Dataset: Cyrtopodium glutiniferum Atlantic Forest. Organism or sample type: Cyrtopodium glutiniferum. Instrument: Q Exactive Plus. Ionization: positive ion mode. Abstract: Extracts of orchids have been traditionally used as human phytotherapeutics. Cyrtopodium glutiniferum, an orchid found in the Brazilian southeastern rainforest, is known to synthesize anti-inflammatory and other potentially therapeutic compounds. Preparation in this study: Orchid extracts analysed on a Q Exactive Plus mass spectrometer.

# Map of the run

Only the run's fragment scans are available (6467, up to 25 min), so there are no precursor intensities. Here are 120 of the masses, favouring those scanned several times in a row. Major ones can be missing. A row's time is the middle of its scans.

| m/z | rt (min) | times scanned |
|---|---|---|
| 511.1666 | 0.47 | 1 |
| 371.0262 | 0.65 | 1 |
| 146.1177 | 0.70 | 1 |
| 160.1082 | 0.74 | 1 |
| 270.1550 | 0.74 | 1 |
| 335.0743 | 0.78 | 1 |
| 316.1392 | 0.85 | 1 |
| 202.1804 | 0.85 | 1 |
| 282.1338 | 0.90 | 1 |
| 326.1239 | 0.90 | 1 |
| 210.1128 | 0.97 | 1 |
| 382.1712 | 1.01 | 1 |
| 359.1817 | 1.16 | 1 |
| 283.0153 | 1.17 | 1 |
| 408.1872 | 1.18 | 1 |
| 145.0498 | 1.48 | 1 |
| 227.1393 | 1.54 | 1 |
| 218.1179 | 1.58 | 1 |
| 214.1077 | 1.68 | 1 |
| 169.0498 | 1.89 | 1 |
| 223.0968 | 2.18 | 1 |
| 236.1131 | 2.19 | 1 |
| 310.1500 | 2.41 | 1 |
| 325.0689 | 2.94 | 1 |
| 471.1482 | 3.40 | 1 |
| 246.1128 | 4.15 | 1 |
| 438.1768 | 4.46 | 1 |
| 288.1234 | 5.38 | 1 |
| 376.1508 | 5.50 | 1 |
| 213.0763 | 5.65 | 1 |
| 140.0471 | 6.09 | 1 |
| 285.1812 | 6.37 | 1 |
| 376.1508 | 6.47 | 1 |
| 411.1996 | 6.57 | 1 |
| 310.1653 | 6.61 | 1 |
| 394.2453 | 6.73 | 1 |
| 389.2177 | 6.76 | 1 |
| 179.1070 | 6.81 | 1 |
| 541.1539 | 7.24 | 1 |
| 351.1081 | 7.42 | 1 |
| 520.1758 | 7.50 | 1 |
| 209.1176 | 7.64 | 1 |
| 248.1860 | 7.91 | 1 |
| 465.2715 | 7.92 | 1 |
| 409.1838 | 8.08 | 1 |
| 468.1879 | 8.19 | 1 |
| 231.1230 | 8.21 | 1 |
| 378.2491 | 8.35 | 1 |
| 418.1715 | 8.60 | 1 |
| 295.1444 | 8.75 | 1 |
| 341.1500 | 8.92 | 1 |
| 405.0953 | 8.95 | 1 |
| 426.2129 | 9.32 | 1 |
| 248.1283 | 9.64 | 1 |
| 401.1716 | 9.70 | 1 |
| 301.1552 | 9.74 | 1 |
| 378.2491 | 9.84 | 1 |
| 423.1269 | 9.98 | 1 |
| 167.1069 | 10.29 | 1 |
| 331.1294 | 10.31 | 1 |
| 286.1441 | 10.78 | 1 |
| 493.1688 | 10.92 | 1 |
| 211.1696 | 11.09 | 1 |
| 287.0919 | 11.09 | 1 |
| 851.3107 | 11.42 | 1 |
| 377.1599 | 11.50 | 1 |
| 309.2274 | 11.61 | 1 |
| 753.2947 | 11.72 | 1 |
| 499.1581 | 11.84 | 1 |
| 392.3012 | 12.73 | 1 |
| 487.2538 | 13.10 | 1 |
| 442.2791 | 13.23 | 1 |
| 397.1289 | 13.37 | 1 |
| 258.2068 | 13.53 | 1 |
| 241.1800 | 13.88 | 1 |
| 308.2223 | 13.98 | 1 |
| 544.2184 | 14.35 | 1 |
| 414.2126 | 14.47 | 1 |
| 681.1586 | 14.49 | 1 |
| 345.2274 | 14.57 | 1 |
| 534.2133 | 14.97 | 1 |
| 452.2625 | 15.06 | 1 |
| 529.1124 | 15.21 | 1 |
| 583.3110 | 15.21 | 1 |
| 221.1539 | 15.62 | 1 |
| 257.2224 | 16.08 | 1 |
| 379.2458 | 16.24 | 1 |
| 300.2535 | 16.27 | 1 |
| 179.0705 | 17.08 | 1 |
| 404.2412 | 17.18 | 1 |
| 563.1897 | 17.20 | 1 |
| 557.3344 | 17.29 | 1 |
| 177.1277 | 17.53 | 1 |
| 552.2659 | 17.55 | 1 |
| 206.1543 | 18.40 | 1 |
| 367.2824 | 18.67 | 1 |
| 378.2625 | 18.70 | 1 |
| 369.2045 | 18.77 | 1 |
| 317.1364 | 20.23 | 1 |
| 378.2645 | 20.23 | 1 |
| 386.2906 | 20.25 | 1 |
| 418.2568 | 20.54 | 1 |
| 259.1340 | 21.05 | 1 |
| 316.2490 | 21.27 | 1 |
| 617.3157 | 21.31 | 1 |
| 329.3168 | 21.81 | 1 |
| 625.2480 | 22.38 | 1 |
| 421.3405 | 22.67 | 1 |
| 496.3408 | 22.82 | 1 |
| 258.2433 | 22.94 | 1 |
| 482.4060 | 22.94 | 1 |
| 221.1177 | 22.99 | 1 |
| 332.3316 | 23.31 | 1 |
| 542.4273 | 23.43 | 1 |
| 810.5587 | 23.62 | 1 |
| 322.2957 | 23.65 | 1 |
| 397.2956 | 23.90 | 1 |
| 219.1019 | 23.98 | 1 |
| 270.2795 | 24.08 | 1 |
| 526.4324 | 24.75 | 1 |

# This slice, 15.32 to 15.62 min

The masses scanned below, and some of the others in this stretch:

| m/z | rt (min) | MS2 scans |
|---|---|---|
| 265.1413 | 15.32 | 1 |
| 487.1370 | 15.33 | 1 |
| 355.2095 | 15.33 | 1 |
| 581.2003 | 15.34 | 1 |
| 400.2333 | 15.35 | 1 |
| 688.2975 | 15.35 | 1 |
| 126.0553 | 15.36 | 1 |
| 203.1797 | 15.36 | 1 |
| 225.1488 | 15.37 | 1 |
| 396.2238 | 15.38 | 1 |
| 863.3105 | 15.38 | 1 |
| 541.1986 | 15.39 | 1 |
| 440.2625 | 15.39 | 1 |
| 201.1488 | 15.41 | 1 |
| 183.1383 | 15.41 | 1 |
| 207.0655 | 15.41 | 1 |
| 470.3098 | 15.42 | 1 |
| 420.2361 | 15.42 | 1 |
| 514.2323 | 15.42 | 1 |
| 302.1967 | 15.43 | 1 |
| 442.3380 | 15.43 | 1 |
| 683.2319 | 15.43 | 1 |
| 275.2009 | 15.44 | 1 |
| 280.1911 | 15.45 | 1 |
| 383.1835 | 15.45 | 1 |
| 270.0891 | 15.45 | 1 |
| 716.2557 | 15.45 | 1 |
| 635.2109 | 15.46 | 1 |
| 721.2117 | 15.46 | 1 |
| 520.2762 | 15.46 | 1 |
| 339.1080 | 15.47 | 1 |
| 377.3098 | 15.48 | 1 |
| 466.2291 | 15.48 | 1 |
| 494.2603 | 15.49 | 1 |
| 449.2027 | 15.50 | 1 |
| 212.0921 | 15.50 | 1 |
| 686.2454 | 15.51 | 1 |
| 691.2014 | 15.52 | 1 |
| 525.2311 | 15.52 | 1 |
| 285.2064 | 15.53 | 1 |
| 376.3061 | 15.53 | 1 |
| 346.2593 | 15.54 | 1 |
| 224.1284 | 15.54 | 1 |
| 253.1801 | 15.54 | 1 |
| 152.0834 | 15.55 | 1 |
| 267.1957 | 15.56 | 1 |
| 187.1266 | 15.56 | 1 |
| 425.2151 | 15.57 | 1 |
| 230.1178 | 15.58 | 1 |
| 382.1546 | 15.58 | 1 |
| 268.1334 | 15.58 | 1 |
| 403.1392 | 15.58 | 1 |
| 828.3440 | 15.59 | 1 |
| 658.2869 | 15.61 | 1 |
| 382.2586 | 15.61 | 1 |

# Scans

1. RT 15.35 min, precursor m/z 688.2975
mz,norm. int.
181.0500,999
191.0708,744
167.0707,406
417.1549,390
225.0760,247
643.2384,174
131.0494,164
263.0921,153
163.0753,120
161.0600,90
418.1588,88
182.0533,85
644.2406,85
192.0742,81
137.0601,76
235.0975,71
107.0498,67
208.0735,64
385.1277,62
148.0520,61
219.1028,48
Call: Assigned ions: 225.0760 C11H13O5+, 191.0708 C11H11O3+, 181.0500 C9H9O4+, 167.0707 C9H11O3+. C35H46NO13+; most likely C35H42O13 as [M+NH4]+. No structure assigned. Confidence 0.94.

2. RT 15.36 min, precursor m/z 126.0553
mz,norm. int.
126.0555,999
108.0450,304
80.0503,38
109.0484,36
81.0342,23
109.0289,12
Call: Fragment formulas: 109.0289 C6H5O2+, 108.0450 C6H6NO+, 81.0342 C5H5O+, 80.0503 C5H6N+. Ion formula C6H8NO2+; adduct and structure open. Confidence 1.00.

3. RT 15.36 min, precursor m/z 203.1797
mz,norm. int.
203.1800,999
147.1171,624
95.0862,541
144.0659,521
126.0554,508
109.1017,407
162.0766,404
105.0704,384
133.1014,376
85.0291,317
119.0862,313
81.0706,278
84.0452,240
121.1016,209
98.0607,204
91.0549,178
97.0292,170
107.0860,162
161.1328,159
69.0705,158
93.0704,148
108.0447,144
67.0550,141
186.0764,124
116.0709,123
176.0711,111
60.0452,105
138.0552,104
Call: Assigned ions: 147.1171 C11H15+, 133.1014 C10H13+, 119.0862 C9H11+, 109.1017 C8H13+, 105.0704 C8H9+, 95.0862 C7H11+. Ion formula C15H23+; adduct and structure open. Confidence 1.00.

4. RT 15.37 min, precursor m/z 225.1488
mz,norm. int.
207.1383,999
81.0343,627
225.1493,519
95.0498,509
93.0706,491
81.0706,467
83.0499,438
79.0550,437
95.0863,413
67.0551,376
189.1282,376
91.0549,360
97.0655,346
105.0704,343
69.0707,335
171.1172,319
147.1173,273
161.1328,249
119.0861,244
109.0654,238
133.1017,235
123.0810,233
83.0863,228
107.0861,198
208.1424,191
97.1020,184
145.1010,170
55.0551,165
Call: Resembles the [M+H-2H2O]+ spectrum of FA 18:2;O3 (m/z 293.2111); the precursor differs by -C5H8. 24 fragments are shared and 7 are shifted. That gives C13H21O3+. Treat the relationship as a lead only.

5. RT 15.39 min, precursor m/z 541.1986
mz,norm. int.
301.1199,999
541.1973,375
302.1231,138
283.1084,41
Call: Candidate ion formulas, none certain: C26H34N2NaO7S+, score 0.40. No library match.

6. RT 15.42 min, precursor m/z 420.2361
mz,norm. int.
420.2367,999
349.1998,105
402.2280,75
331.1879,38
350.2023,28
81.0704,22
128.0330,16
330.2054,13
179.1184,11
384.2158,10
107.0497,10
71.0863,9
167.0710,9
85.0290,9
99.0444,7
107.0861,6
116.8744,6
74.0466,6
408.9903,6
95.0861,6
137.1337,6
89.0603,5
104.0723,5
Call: Assigned ions: 402.2280 C21H33NNaO5+, 349.1998 C18H30NaO5+, 128.0330 C3H7NNaO3+, 81.0704 C6H9+. C21H35NNaO6+; most likely C21H35NO6 as [M+Na]+. No structure assigned. Confidence 0.94.

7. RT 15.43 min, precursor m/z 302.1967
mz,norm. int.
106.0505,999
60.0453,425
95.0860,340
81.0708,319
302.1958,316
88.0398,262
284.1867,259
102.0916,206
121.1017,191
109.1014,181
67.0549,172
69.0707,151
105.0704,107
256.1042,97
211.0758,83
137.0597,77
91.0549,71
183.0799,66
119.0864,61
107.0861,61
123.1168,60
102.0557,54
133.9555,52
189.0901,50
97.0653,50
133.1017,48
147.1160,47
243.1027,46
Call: Fragment formulas: 106.0505 C3H8NO3+, 95.0860 C7H11+, 60.0453 C2H6NO+. C15H28NO5+; most likely C15H27NO5 as [M+H]+. No structure assigned. Confidence 0.95.

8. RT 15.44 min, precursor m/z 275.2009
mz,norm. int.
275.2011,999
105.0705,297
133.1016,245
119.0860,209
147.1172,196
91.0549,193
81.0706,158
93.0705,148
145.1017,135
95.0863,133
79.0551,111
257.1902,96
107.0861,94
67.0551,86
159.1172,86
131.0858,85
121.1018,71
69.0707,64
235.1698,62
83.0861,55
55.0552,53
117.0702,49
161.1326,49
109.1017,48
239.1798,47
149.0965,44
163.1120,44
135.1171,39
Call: Assigned product ions: 133.1016 C10H13+, 105.0705 C8H9+. Ion formula C18H27O2+; adduct and structure open. Confidence 1.00.

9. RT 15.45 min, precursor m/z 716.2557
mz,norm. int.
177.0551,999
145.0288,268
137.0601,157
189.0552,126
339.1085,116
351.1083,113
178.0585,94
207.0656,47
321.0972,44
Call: Fragments: 189.0552 C11H9O3+, 177.0551 C10H9O3+, 145.0288 C9H5O2+, 137.0601 C8H9O2+. C35H42NO15+; most likely C35H38O15 as [M+NH4]+. No structure assigned. Confidence 0.97.

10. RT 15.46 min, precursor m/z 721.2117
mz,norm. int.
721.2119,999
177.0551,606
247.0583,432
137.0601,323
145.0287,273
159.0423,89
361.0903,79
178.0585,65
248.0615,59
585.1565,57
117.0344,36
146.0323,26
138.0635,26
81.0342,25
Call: Appears at about the same time as scan 9, and the two masses fit one molecule, C35H38O15, as [M+NH4]+ there and [M+Na]+ here. So this ion is probably C35H38NaO15+.

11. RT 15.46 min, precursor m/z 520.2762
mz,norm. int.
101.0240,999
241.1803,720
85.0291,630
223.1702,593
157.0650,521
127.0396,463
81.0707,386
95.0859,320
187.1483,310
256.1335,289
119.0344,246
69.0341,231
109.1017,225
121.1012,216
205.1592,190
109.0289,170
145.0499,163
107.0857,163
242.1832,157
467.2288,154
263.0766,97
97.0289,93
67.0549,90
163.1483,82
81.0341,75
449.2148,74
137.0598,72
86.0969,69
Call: Assigned product ions: 241.1803 C14H25O3+, 223.1702 C14H23O2+, 157.0650 C11H9O+, 127.0396 C6H7O3+, 101.0240 C4H5O3+, 85.0291 C4H5O2+. Ion formula C24H42NO11+; adduct and structure open. Confidence 1.00.

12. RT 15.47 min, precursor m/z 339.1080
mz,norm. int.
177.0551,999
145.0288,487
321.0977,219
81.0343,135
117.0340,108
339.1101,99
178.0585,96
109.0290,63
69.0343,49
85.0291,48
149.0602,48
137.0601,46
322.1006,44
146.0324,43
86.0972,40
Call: Assigned ions: 321.0977 C16H17O7+, 177.0551 C10H9O3+, 145.0288 C9H5O2+. Ion formula C16H19O8+; adduct and structure open. Confidence 1.00. Class: Cinnamic acids and derivatives.

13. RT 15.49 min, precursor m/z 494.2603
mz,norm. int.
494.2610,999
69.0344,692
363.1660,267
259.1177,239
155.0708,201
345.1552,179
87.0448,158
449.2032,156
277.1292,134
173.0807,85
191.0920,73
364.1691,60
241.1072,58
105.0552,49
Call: Fragments: 449.2032 C20H33O11+, 363.1660 C16H27O9+, 345.1552 C16H25O8+, 155.0708 C8H11O3+, 87.0448 C4H7O2+, 69.0344 C4H5O+. C22H40NO11+; most likely C22H36O11 as [M+NH4]+. No structure assigned. Confidence 0.92.
Chance of each structure for C22H36O11 [M+NH4]+: CCOC(=O)CC(C)OC(=O)CC(C)OC(=O)CC(C)OC(=O)CC(C)OC(=O)CC(C)O (in silico): 0.22 | not listed: 0.78

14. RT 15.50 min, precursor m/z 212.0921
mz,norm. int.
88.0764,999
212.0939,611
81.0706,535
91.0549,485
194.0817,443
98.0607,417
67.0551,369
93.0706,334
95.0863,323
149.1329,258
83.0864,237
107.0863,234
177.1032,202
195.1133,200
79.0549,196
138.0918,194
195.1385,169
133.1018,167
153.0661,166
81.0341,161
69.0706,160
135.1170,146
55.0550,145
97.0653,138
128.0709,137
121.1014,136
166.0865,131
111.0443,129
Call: Fragment formulas: 88.0764 C4H10NO+, 81.0706 C6H9+. Ion formula C10H14NO4+; adduct and structure open. Confidence 0.98.

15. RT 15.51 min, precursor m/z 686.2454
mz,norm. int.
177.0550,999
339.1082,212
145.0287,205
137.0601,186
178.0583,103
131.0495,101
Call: C34H40NO14+; most likely C34H36O14 as [M+NH4]+. No structure assigned. Confidence 0.97.

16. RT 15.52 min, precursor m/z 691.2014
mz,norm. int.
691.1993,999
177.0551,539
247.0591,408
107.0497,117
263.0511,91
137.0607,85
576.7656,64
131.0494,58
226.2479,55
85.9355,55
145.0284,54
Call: Elutes with scan 15, and the two masses fit one molecule, C34H36O14, as [M+NH4]+ there and [M+Na]+ here. So this ion is probably C34H36NaO14+.

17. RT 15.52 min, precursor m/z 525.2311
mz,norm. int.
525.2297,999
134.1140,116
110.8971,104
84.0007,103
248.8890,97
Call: Ion formula C24H38NaO11+; adduct and structure open. This ion alone may not settle the call.

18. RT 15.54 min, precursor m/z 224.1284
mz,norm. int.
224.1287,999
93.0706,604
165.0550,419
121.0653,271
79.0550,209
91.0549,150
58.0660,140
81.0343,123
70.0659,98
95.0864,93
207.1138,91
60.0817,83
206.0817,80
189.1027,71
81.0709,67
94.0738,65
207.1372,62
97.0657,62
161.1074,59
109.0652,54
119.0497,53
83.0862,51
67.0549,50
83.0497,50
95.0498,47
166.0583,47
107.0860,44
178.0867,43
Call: Ion formula C12H18NO3+; adduct and structure open. Confidence 1.00.

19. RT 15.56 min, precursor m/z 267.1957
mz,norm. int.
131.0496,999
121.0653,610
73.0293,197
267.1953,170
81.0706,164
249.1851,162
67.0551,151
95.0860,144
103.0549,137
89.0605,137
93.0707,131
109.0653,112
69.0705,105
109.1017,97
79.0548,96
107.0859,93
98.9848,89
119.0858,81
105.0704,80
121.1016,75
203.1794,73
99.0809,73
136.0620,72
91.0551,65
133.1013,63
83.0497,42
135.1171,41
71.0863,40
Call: Fragments: 131.0496 C9H7O+, 121.0653 C8H9O+, 73.0293 C3H5O2+. Ion formula C16H27O3+; adduct and structure open. Confidence 1.00.

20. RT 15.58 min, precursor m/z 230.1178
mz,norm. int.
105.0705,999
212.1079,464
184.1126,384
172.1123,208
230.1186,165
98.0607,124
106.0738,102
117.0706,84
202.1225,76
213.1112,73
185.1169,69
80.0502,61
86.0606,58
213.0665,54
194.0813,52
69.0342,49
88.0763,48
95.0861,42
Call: Peaks explained: 212.1079 C14H14NO+, 184.1126 C13H14N+, 105.0705 C8H9+. C14H16NO2+; most likely C14H15NO2 as [M+H]+. No structure assigned. Confidence 0.88.
Chance of each structure for C14H15NO2 [M+H]+: Ganodine, O=Cc1ccc(CO)n1CCc1ccccc1: 0.16 | O=C(CO)c1cccn1CCc1ccccc1 (in silico): 0.04 | not listed: 0.80

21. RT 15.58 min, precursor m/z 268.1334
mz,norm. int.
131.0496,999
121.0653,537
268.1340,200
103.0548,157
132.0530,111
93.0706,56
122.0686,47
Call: Fragments: 131.0496 C9H7O+, 121.0653 C8H9O+. Ion formula C17H18NO2+; adduct and structure open. Confidence 1.00.

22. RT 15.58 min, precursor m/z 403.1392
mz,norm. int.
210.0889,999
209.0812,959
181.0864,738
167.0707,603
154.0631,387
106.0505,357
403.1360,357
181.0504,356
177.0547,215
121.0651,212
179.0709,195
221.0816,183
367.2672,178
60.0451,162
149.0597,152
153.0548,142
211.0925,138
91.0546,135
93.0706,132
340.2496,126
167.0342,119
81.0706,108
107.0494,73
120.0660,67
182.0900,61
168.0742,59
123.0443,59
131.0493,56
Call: Peaks explained: 209.0812 C11H13O4+, 181.0864 C10H13O3+, 181.0504 C9H9O4+, 177.0547 C10H9O3+, 167.0707 C9H11O3+, 121.0651 C8H9O+. C21H23O8+; most likely C21H22O8 as [M+H]+. No structure assigned. Confidence 0.94. Class: Organooxygen compounds.

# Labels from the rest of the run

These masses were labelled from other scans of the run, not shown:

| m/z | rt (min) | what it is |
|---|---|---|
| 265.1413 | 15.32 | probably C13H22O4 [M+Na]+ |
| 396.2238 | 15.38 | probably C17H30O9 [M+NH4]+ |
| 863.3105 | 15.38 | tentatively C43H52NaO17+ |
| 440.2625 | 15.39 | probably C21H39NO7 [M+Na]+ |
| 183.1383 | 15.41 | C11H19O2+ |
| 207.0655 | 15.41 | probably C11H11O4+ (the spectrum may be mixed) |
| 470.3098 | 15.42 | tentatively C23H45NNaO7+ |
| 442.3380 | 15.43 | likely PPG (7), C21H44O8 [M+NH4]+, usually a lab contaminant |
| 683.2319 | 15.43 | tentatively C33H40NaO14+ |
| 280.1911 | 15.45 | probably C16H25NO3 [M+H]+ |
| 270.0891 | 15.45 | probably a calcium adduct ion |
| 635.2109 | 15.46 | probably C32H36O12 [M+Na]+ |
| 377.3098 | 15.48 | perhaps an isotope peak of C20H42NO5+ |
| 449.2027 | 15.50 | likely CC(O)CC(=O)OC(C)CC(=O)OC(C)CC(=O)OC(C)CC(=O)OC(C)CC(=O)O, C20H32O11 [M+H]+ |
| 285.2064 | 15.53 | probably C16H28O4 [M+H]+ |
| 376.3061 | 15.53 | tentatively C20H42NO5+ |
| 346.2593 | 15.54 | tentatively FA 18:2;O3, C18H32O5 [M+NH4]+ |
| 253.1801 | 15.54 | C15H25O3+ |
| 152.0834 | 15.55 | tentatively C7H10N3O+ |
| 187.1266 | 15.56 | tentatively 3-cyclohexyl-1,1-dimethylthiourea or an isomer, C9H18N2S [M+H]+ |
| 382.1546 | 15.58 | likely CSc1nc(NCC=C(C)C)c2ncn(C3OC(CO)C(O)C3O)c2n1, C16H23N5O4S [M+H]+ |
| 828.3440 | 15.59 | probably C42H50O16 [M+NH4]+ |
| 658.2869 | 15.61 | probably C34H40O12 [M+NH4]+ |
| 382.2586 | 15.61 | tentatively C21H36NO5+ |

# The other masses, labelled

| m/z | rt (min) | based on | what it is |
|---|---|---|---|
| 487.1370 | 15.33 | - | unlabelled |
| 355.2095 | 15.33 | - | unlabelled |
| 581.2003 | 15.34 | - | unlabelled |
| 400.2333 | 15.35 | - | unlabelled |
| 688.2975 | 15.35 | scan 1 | probably C35H42O13 [M+NH4]+ |
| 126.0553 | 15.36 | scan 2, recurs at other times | C6H8NO2+ (perhaps background, or a peak's tail) |
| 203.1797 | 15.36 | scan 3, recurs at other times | C15H23+ (perhaps background, or a peak's tail) |
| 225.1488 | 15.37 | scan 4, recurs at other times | C13H21O3+ (perhaps background, or a peak's tail) |
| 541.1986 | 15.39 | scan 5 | unlabelled |
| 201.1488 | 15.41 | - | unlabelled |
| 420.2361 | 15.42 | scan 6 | probably C21H35NO6 [M+Na]+ |
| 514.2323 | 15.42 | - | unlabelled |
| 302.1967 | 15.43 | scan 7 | probably C15H27NO5 [M+H]+ |
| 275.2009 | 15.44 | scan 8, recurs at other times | C18H27O2+ (perhaps background, or a peak's tail) |
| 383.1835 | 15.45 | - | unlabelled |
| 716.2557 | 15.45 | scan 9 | probably C35H38O15 [M+NH4]+ |
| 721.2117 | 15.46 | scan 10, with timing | probably [M+Na]+ of the molecule that gives 716.2557 (C35H38O15) |
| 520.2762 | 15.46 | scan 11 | C24H42NO11+ |
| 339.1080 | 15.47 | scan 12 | C16H19O8+ |
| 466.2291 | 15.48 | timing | probably [M+NH4]+ of the molecule that gives 449.2027 (C20H32O11) |
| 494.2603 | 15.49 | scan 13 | probably C22H36O11 [M+NH4]+ |
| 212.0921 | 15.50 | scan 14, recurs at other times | C10H14NO4+ (perhaps background, or a peak's tail) |
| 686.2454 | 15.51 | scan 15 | probably C34H36O14 [M+NH4]+ |
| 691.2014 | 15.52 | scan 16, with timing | probably [M+Na]+ of the molecule that gives 686.2454 (C34H36O14) |
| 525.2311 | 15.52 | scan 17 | probably C24H38NaO11+ |
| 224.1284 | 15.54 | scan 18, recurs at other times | C12H18NO3+ (perhaps background, or a peak's tail) |
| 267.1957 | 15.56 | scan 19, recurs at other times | C16H27O3+ (perhaps background, or a peak's tail) |
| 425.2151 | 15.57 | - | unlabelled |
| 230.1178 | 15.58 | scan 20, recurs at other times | probably C14H15NO2 [M+H]+ (perhaps background, or a peak's tail) |
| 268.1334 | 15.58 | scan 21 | C17H18NO2+ |
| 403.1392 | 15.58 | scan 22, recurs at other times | probably C21H22O8 [M+H]+ (perhaps background, or a peak's tail) |

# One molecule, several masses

- At 15.45 min, 2 masses probably come from one molecule, C35H38O15: 716.2557 [M+NH4]+ and 721.2117 [M+Na]+.
- At 15.50 min, 2 masses probably come from one molecule, likely CC(O)CC(=O)OC(C)CC(=O)OC(C)CC(=O)OC(C)CC(=O)OC(C)CC(=O)O (C20H32O11): 449.2027 [M+H]+ and 466.2291 [M+NH4]+.
- At 15.51 min, 2 masses probably come from one molecule, C34H36O14: 686.2454 [M+NH4]+ and 691.2014 [M+Na]+.